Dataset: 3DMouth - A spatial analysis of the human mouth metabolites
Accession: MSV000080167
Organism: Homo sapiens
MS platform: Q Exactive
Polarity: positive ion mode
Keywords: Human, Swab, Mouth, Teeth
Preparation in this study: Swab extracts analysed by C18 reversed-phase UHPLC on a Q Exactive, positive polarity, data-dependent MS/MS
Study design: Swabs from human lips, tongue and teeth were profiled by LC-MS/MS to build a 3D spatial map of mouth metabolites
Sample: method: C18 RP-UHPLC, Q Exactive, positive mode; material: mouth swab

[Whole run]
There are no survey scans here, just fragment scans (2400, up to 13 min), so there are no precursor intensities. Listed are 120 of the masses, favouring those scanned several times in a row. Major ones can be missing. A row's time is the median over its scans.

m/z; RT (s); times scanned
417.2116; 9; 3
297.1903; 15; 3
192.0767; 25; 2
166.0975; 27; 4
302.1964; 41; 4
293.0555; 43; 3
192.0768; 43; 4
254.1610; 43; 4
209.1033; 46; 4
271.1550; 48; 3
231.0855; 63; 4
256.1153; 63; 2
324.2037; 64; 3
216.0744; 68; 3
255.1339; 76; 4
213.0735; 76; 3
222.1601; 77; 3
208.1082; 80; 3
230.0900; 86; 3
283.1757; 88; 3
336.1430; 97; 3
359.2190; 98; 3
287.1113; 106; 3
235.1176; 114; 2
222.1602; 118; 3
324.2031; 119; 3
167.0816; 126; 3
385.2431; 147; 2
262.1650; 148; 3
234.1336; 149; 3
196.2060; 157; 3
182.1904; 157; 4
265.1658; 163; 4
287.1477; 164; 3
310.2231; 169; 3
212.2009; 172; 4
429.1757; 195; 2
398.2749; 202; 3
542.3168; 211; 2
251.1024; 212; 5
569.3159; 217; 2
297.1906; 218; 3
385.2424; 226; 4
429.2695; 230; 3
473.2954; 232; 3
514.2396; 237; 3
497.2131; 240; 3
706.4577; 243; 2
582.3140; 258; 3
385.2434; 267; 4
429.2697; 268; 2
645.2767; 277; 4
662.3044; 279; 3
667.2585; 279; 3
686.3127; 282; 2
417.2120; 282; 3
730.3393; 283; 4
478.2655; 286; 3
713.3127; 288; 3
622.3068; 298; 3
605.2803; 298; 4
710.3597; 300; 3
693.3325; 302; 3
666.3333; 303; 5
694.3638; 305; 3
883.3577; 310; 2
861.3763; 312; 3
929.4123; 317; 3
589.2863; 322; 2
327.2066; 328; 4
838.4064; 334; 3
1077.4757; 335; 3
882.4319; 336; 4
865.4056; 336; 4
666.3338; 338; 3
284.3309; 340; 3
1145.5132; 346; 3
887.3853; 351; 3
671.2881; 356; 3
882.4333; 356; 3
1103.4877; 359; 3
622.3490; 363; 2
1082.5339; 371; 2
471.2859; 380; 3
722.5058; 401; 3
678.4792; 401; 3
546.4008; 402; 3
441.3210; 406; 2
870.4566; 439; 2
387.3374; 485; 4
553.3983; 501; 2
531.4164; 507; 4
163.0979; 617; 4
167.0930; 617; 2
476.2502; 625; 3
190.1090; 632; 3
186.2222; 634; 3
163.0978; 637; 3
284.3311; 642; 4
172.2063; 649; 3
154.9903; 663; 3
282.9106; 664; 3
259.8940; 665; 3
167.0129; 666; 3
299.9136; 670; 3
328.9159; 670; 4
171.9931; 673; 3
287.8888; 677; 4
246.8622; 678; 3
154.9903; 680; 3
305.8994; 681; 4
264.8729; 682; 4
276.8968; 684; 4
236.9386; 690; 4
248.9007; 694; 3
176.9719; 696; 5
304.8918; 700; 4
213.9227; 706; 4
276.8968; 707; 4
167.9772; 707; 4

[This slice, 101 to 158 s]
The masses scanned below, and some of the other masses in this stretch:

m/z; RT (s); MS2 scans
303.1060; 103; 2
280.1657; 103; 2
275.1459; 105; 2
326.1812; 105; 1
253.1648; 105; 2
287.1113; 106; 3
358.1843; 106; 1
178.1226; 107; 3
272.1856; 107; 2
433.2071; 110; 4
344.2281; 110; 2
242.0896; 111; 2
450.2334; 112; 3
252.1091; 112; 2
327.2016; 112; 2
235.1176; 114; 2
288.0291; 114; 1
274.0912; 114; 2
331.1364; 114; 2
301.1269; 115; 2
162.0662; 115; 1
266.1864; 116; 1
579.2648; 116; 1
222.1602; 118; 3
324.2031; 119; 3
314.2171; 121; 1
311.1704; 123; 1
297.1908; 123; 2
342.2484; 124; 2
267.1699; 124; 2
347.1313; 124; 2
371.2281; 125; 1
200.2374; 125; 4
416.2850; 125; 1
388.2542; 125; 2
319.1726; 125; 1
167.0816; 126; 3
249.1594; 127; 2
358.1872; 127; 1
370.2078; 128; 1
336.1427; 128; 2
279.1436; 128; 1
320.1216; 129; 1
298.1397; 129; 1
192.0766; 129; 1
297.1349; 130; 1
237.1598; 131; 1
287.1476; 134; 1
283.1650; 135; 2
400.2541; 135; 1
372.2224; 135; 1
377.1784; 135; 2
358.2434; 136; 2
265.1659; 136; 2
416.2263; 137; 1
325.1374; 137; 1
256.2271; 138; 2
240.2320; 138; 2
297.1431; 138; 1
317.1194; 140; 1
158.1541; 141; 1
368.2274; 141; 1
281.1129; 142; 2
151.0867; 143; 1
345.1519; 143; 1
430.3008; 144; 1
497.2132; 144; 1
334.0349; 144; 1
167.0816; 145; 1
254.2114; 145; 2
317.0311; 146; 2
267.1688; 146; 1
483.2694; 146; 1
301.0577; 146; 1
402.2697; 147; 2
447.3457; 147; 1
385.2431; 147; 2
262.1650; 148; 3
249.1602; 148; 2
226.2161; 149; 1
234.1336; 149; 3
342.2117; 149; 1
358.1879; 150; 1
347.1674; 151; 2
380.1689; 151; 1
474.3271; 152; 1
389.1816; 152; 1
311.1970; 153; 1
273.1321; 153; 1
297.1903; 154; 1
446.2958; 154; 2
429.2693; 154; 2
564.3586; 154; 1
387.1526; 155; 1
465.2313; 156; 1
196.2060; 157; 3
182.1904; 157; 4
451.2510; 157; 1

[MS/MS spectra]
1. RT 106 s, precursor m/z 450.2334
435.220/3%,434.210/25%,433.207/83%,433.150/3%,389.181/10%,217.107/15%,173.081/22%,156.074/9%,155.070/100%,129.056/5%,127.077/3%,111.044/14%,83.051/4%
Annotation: Losses from the precursor: NH3 to 433.207. [M+NH4]+ of C20H32O10, probably 1,4,7,14,17,20-hexaoxacyclohexacosane-8,13,21,26-tetrone, O=C1CCCCC(=O)OCCOCCOC(=O)CCCCC(=O)OCCOCCO1.
Candidates for C20H32O10 [M+NH4]+, with the chance of each: 1,4,7,14,17,20-hexaoxacyclohexacosane-8,13,21,26-tetrone, O=C1CCCCC(=O)OCCOCCOC(=O)CCCCC(=O)OCCOCCO1 0.74; none of these 0.26

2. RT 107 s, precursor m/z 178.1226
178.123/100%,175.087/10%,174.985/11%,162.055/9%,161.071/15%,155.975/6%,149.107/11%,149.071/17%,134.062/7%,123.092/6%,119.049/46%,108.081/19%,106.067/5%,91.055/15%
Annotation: Losses from the precursor: C3H9N to 119.049. Ion C11H16NO+, likely [M+H]+ of C11H15NO; structure open.

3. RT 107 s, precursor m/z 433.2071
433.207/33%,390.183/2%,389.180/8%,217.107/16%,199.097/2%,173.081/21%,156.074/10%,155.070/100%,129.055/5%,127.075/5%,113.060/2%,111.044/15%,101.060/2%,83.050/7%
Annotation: [M+H]+ of C20H32O10; best candidate, uncertain: 1,4,7,14,17,20-hexaoxacyclohexacosane-8,13,21,26-tetrone, O=C1CCCCC(=O)OCCOCCOC(=O)CCCCC(=O)OCCOCCO1. Class: Carboxylic acids and derivatives.
Candidates for C20H32O10 [M+H]+, with the chance of each: 1,4,7,14,17,20-hexaoxacyclohexacosane-8,13,21,26-tetrone, O=C1CCCCC(=O)OCCOCCOC(=O)CCCCC(=O)OCCOCCO1 0.67; none of these 0.33

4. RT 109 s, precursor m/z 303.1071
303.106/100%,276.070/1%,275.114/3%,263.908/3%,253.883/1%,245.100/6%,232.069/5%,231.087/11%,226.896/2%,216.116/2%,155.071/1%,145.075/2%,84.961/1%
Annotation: Best ion formula, uncertain: C12H16N4NaO4+.

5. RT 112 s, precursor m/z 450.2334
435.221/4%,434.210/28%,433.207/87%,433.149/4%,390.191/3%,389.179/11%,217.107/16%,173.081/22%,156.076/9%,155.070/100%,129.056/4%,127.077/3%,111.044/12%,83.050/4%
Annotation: Losses from the precursor: NH3 to 433.207. [M+NH4]+ of C20H32O10, probably 1,4,7,14,17,20-hexaoxacyclohexacosane-8,13,21,26-tetrone, O=C1CCCCC(=O)OCCOCCOC(=O)CCCCC(=O)OCCOCCO1. Class: Carboxylic acids and derivatives.
Candidates for C20H32O10 [M+NH4]+, with the chance of each: 1,4,7,14,17,20-hexaoxacyclohexacosane-8,13,21,26-tetrone, O=C1CCCCC(=O)OCCOCCOC(=O)CCCCC(=O)OCCOCCO1 0.74; none of these 0.26

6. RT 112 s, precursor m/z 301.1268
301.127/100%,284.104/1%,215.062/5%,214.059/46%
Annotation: Best ion formula, uncertain: C13H18N4NaO3+. This ion alone may not settle the call.

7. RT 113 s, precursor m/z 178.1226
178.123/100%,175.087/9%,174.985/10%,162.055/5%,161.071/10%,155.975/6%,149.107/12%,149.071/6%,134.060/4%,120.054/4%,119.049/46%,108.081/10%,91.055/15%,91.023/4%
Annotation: Losses from the precursor: C3H9N to 119.049. Ion C11H16NO+, likely [M+H]+ of C11H15NO; structure open.

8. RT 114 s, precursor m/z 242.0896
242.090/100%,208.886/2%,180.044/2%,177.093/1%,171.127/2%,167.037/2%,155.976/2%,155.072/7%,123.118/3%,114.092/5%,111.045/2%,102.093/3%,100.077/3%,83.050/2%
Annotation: Ion formula C11H13N3NaO2+; adduct and structure open. This ion alone may not settle the call.

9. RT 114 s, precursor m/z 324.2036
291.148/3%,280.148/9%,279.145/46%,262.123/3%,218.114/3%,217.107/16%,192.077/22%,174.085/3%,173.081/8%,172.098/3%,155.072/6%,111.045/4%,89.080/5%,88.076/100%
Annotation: Losses from the precursor: C2H7N to 279.145. Low-mass fragments fit 88.076 C4H10NO+. Formula candidates: C14H30NO7+, score 0.16.

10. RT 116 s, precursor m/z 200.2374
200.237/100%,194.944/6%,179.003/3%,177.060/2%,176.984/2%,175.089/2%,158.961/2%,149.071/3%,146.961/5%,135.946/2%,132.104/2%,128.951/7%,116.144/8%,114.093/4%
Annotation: Best ion formula, uncertain: C13H30N+.

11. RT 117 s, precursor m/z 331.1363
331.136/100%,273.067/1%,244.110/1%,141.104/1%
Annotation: Ion formula C13H24NaO8+; adduct and structure open. This ion alone may not settle the call.

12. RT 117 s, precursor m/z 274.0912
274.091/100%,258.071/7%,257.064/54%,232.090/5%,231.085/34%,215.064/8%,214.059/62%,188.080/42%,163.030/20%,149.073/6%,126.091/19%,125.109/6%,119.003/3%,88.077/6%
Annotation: Losses from the precursor: NH3 to 257.064, HNCO to 231.085. Best ion formula, uncertain: C10H13N5NaO3+.

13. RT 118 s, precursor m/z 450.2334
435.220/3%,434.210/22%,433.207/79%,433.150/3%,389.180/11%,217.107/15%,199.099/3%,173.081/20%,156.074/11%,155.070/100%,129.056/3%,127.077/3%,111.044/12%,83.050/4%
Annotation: Losses from the precursor: NH3 to 433.207. [M+NH4]+ of C20H32O10, probably 1,4,7,14,17,20-hexaoxacyclohexacosane-8,13,21,26-tetrone, O=C1CCCCC(=O)OCCOCCOC(=O)CCCCC(=O)OCCOCCO1.
Candidates for C20H32O10 [M+NH4]+, with the chance of each: 1,4,7,14,17,20-hexaoxacyclohexacosane-8,13,21,26-tetrone, O=C1CCCCC(=O)OCCOCCOC(=O)CCCCC(=O)OCCOCCO1 0.74; none of these 0.26

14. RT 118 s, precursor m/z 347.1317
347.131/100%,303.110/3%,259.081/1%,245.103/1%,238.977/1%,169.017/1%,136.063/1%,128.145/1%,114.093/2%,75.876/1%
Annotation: Best ion formula, uncertain: C13H24NaO9+. This ion alone may not settle the call.

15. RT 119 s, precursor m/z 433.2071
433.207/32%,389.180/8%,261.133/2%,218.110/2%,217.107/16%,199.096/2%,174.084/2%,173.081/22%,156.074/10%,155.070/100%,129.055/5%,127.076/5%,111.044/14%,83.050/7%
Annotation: [M+H]+ of C20H32O10; best candidate, uncertain: 1,4,7,14,17,20-hexaoxacyclohexacosane-8,13,21,26-tetrone, O=C1CCCCC(=O)OCCOCCOC(=O)CCCCC(=O)OCCOCCO1.
Candidates for C20H32O10 [M+H]+, with the chance of each: 1,4,7,14,17,20-hexaoxacyclohexacosane-8,13,21,26-tetrone, O=C1CCCCC(=O)OCCOCCOC(=O)CCCCC(=O)OCCOCCO1 0.67; none of these 0.33

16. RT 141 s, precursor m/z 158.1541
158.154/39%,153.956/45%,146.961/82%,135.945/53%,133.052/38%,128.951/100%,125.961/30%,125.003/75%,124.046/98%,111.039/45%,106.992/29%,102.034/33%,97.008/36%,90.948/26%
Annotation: Ion C9H20NO+, likely [M+H]+ of C9H19NO; structure open. Some main peaks are unassigned, so the spectrum may be mixed.

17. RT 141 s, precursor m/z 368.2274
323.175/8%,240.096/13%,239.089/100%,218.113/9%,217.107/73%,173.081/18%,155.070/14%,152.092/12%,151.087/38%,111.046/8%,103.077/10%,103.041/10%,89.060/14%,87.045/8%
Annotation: Low-mass fragments fit 111.046 C6H7O2+, 103.077 C5H11O2+, 89.060 C4H9O2+, 87.045 C4H7O2+.

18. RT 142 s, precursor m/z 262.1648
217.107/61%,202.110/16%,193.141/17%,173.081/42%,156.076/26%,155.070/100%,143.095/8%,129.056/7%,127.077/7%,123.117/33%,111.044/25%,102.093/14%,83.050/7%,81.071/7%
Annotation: Losses from the precursor: C2H7N to 217.107. Ion C12H24NO5+, likely [M+H]+ of C12H23NO5; structure open. This scan alone may not settle the call.

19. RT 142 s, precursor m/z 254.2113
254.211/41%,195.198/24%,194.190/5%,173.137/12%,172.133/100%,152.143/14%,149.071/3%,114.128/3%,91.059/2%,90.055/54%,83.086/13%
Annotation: Best ion formula, uncertain: C15H28NO2+.

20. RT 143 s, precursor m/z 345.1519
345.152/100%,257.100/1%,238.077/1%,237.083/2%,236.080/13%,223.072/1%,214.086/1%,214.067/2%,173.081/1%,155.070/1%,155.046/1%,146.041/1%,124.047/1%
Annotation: Ion formula C14H26NaO8+; adduct and structure open. This ion alone may not settle the call.

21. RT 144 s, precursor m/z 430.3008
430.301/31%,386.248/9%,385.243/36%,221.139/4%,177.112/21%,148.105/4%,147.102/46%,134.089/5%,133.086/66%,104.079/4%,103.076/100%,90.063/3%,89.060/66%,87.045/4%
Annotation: Losses from the precursor: C2H7N to 385.243. Low-mass fragments fit 89.060 C4H9O2+.

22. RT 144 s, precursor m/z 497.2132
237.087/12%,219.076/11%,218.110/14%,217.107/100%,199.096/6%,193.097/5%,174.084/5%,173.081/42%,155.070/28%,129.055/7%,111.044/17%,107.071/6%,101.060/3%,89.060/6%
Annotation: Likely magnesium adduct ion: MgC17H37N4O9S+. This scan alone may not settle the call.

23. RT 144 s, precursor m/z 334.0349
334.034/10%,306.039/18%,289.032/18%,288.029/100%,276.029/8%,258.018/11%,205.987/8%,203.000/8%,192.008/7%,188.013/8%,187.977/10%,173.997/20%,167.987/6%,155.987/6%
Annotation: Likely iron adduct ion: FeC11H18O8+.

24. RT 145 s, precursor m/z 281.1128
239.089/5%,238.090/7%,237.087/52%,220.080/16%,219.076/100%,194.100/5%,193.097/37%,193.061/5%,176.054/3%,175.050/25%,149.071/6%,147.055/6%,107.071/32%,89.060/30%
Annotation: Low-mass fragments fit 107.071 C4H11O3+, 89.060 C4H9O2+. Formula candidates: C13H17N2O5+, score 0.10.

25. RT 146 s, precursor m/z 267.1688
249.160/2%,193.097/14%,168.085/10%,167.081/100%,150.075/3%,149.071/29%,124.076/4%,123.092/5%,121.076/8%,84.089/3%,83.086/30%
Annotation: Best ion formula, uncertain: C14H23N2O3+.

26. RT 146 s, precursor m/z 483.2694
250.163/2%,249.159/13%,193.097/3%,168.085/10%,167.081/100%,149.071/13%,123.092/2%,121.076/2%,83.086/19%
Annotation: Low-mass fragments fit 83.086 C6H11+. Formula candidates: C28H39N2O3S+, score 0.13.

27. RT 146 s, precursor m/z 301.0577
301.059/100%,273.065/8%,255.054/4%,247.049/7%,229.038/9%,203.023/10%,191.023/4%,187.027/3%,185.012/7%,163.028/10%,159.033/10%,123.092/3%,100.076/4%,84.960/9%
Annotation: Reads as metal adduct ion.

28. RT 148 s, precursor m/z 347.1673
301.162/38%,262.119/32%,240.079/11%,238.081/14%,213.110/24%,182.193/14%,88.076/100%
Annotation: Losses from the precursor: CH2O2 to 301.162. Low-mass fragments fit 88.076 C4H10NO+.

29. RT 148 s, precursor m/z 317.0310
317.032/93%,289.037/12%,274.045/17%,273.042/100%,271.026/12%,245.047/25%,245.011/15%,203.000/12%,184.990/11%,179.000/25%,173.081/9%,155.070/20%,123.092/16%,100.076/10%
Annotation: Losses from the precursor: CO to 289.037, CO2 to 273.042, CH2O2 to 271.026, C5H8O4 to 184.990. Formula candidates: C9H15KN2O6P+, score 0.10.

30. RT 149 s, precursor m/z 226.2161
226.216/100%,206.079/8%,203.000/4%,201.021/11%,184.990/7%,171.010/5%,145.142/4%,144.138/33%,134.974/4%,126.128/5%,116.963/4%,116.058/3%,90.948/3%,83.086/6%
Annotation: Ion C14H28NO+, likely [M+H]+ of C14H27NO; structure open.

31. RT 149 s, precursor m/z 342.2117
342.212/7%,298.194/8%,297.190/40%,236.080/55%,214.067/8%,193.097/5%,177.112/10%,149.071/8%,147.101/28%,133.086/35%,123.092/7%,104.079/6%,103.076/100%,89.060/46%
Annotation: Losses from the precursor: CH3NO to 297.190. [M+NH4]+ of C14H28O8; a weak lead is COCCOCCOCCOCCOCCOCCOC=O or something close to it.
Candidates for C14H28O8 [M+NH4]+, with the chance of each: COCCOCCOCCOCCOCCOCCOC=O 0.33; none of these 0.67

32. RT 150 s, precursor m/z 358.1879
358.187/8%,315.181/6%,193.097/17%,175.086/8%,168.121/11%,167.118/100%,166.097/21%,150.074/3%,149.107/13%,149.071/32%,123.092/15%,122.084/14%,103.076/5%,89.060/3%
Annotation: Ion C18H24N5O3+, likely [M+H]+ of C18H23N5O3; structure open.

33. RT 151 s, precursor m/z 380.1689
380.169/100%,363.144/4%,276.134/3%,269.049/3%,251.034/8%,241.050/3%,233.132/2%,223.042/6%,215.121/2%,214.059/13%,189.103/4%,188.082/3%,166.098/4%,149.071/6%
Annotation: Appears at about the same time as scan 32, and together they fit one molecule, C18H23N5O3, as [M+H]+ there and [M+Na]+ here. The ion is then C18H23N5NaO3+.

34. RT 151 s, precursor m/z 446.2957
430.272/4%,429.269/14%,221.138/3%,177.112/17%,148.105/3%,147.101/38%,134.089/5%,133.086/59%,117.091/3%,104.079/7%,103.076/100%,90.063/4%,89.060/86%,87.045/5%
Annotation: Losses from the precursor: NH3 to 429.269. [M+NH4]+ of C19H40O10, probably nonaethylene glycol monomethyl ether, COCCOCCOCCOCCOCCOCCOCCOCCOCCO.
Candidates for C19H40O10 [M+NH4]+, with the chance of each: nonaethylene glycol monomethyl ether, COCCOCCOCCOCCOCCOCCOCCOCCOCCO 0.73; none of these 0.27

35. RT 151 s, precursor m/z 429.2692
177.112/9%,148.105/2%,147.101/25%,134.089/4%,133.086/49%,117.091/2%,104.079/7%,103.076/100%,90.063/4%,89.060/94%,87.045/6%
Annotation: Elutes with scan 34, and together they fit one molecule, C19H40O10, as [M+NH4]+ there and [M+H]+ here. [M+H]+ of C19H40O10, probably nonaethylene glycol monomethyl ether, COCCOCCOCCOCCOCCOCCOCCOCCOCCO.
Candidates for C19H40O10 [M+H]+, with the chance of each: nonaethylene glycol monomethyl ether, COCCOCCOCCOCCOCCOCCOCCOCCOCCO 0.76; none of these 0.24

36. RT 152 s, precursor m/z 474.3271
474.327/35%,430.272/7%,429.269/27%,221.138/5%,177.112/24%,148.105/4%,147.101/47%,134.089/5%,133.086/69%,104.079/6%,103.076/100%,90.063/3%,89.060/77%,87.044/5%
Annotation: Losses from the precursor: C2H7N to 429.269. Ion C21H48NO10+, likely [M+NH4]+ of C21H44O10; structure open. This scan alone may not settle the call.

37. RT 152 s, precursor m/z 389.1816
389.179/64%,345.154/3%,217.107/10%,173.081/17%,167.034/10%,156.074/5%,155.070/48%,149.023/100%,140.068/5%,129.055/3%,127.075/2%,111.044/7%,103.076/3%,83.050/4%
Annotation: [M+H]+ of C18H28O9; best candidate, uncertain: 1,4,7,14,17-pentaoxacyclotricosane-8,13,18,23-tetrone, O=C1CCCCC(=O)OCCOC(=O)CCCCC(=O)OCCOCCO1.
Candidates for C18H28O9 [M+H]+, with the chance of each: 1,4,7,14,17-pentaoxacyclotricosane-8,13,18,23-tetrone, O=C1CCCCC(=O)OCCOC(=O)CCCCC(=O)OCCOCCO1 0.63; none of these 0.37

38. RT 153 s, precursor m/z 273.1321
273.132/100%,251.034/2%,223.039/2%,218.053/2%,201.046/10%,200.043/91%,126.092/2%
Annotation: Ion C12H18N4NaO2+, likely [M+Na]+ of C12H18N4O2; structure open. This ion alone may not settle the call.

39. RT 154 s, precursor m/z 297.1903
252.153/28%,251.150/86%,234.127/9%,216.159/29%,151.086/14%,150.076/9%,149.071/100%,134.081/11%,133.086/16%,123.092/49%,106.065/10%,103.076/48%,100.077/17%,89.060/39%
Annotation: Losses from the precursor: C2H6O to 251.150. Ion formula C13H29O7+; adduct and structure open. This scan alone may not settle the call. Some main peaks are unassigned, so the spectrum may be mixed.

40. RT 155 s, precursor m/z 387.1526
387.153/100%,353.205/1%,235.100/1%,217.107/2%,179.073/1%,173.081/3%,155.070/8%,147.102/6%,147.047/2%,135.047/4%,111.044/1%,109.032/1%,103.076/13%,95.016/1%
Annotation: Best ion formula, uncertain: C18H24N2NaO6+. This ion alone may not settle the call.

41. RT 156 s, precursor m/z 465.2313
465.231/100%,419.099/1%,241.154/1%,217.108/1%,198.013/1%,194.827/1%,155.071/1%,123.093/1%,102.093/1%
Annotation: Ion formula C19H38NaO11+; adduct and structure open. This ion alone may not settle the call.

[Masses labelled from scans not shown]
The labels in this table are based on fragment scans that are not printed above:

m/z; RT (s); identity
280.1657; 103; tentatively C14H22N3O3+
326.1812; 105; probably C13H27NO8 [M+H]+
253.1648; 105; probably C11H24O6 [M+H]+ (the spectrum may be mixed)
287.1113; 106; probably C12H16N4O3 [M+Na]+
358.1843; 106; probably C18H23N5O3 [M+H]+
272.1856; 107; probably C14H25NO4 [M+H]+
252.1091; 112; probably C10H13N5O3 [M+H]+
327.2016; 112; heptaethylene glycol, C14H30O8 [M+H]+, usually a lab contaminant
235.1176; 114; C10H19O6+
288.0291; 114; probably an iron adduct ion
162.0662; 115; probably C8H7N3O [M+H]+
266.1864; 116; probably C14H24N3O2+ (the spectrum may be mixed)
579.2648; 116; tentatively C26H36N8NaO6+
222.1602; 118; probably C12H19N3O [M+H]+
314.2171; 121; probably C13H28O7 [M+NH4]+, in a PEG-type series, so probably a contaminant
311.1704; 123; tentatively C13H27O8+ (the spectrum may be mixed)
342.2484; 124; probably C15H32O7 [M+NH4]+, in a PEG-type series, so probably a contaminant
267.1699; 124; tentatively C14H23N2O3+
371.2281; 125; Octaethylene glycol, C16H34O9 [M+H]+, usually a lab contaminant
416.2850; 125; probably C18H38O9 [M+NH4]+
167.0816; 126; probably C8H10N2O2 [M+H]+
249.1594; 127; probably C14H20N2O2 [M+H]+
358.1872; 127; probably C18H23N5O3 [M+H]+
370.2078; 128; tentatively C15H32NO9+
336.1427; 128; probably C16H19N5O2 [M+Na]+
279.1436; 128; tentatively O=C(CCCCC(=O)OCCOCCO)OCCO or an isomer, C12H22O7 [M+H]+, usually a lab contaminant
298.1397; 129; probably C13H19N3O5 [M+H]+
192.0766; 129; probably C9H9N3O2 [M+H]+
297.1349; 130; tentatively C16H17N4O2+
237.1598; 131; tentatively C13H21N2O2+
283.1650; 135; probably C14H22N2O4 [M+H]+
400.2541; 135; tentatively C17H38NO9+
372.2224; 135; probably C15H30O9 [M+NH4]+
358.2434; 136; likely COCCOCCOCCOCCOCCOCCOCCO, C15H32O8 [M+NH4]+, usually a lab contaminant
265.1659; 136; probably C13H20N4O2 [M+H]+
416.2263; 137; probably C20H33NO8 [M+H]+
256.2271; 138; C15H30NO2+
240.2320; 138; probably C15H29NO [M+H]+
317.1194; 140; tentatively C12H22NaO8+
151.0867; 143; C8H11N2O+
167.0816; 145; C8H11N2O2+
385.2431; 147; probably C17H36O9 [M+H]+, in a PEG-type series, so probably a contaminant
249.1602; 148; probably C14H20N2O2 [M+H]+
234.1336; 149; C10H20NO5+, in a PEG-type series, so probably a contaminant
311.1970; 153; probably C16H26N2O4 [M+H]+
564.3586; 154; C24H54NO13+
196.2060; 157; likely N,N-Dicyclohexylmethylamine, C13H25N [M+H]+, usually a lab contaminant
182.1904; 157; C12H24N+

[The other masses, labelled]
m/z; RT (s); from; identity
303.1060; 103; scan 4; tentatively C12H16N4NaO4+
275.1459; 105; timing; probably [M+Na]+ of the molecule that gives 253.1648 (C11H24O6)
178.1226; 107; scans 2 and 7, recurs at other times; probably C11H15NO [M+H]+ (perhaps background, or a peak's tail)
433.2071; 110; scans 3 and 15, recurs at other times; tentatively 1,4,7,14,17,20-hexaoxacyclohexacosane-8,13,21,26-tetrone, C20H32O10 [M+H]+, usually a lab contaminant (perhaps background, or a peak's tail)
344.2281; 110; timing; probably [M+NH4]+ of the molecule that gives 327.2016 (heptaethylene glycol), usually a lab contaminant
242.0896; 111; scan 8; probably C11H13N3NaO2+
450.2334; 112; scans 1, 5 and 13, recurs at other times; likely 1,4,7,14,17,20-hexaoxacyclohexacosane-8,13,21,26-tetrone, C20H32O10 [M+NH4]+, usually a lab contaminant (perhaps background, or a peak's tail)
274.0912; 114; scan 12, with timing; probably [M+Na]+ of the molecule that gives 252.1091 (C10H13N5O3)
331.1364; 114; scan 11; probably C13H24NaO8+
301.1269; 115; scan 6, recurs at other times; tentatively C13H18N4NaO3+ (perhaps background, or a peak's tail)
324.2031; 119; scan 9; no label
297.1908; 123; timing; probably [M+H]+ of the molecule that gives 314.2171 (C13H28O7), in a PEG-type series, so probably a contaminant
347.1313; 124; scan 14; tentatively C13H24NaO9+
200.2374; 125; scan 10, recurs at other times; tentatively C13H30N+ (perhaps background, or a peak's tail)
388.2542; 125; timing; probably [M+NH4]+ of the molecule that gives 371.2281 (Octaethylene glycol), usually a lab contaminant
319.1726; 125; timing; probably [M+Na]+ of the molecule that gives 314.2171 (C13H28O7), in a PEG-type series, so probably a contaminant
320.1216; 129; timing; probably [M+Na]+ of the molecule that gives 298.1397 (C13H19N3O5)
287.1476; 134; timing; probably [M+Na]+ of the molecule that gives 265.1659 (C13H20N4O2)
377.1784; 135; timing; probably [M+Na]+ of the molecule that gives 372.2224 (C15H30O9)
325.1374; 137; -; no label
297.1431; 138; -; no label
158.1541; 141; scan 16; probably C9H19NO [M+H]+ (the spectrum may be mixed)
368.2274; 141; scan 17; no label
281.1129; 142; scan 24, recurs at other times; no label (perhaps background, or a peak's tail)
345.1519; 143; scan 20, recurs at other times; probably C14H26NaO8+ (perhaps background, or a peak's tail)
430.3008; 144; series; likely a PEG-type polymer or detergent, in a series 44.026 Da apart in neutral mass
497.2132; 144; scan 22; probably a magnesium adduct ion
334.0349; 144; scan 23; probably an iron adduct ion
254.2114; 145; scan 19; tentatively C15H28NO2+
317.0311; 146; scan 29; no label
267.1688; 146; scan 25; tentatively C14H23N2O3+
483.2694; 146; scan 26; no label
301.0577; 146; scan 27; probably a metal adduct ion
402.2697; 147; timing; probably [M+NH4]+ of the molecule that gives 385.2431 (C17H36O9), in a PEG-type series, so probably a contaminant
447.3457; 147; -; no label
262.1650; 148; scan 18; probably C12H23NO5 [M+H]+, in a PEG-type series, so probably a contaminant
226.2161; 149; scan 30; probably C14H27NO [M+H]+
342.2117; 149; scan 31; tentatively COCCOCCOCCOCCOCCOCCOC=O or an isomer, C14H28O8 [M+NH4]+, usually a lab contaminant
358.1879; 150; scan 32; probably C18H23N5O3 [M+H]+
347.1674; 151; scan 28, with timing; probably [M+Na]+ of the molecule that gives 342.2117 (tentatively COCCOCCOCCOCCOCCOCCOC=O or an isomer), usually a lab contaminant
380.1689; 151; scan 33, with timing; probably [M+Na]+ of the molecule that gives 358.1879 (C18H23N5O3)
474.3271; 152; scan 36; probably C21H44O10 [M+NH4]+, in a PEG-type series, so probably a contaminant
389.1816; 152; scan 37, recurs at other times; tentatively 1,4,7,14,17-pentaoxacyclotricosane-8,13,18,23-tetrone, C18H28O9 [M+H]+, usually a lab contaminant (perhaps background, or a peak's tail)
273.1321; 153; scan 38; probably C12H18N4O2 [M+Na]+
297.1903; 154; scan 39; probably C13H29O7+ (the spectrum may be mixed)
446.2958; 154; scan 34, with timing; probably [M+NH4]+ of the molecule that gives 429.2693 (likely nonaethylene glycol monomethyl ether), usually a lab contaminant
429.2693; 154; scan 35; likely nonaethylene glycol monomethyl ether, C19H40O10 [M+H]+, usually a lab contaminant
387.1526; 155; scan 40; tentatively C18H24N2NaO6+
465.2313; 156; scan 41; probably C19H38NaO11+
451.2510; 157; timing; probably [M+Na]+ of the molecule that gives 429.2693 (likely nonaethylene glycol monomethyl ether), usually a lab contaminant

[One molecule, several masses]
- At 105 s, 2 masses probably come from one molecule, C11H24O6: 253.1648 [M+H]+ and 275.1459 [M+Na]+.
- At 112 s, 2 masses probably come from one molecule, C10H13N5O3: 252.1091 [M+H]+ and 274.0912 [M+Na]+.
- At 112 s, 2 masses probably come from one molecule, heptaethylene glycol (C14H30O8), usually a lab contaminant: 327.2016 [M+H]+ and 344.2281 [M+NH4]+.
- At 121 s, 3 masses probably come from one molecule, C13H28O7, in a PEG-type series, so probably a contaminant: 314.2171 [M+NH4]+, 297.1908 [M+H]+ and 319.1726 [M+Na]+.
- At 125 s, 2 masses probably come from one molecule, Octaethylene glycol (C16H34O9), usually a lab contaminant: 371.2281 [M+H]+ and 388.2542 [M+NH4]+.
- At 129 s, 2 masses probably come from one molecule, C13H19N3O5: 298.1397 [M+H]+ and 320.1216 [M+Na]+.
- At 135 s, 2 masses probably come from one molecule, C15H30O9: 372.2224 [M+NH4]+ and 377.1784 [M+Na]+.
- At 136 s, 2 masses probably come from one molecule, C13H20N4O2: 265.1659 [M+H]+ and 287.1476 [M+Na]+.
- At 147 s, 2 masses probably come from one molecule, C17H36O9, in a PEG-type series, so probably a contaminant: 385.2431 [M+H]+ and 402.2697 [M+NH4]+.
- At 149 s, 2 masses probably come from one molecule, tentatively COCCOCCOCCOCCOCCOCCOC=O or an isomer (C14H28O8), usually a lab contaminant: 342.2117 [M+NH4]+ and 347.1674 [M+Na]+.
- At 150 s, 2 masses probably come from one molecule, C18H23N5O3: 358.1879 [M+H]+ and 380.1689 [M+Na]+.
- At 154 s, 3 masses probably come from one molecule, likely nonaethylene glycol monomethyl ether (C19H40O10), usually a lab contaminant: 429.2693 [M+H]+, 451.2510 [M+Na]+ and 446.2958 [M+NH4]+.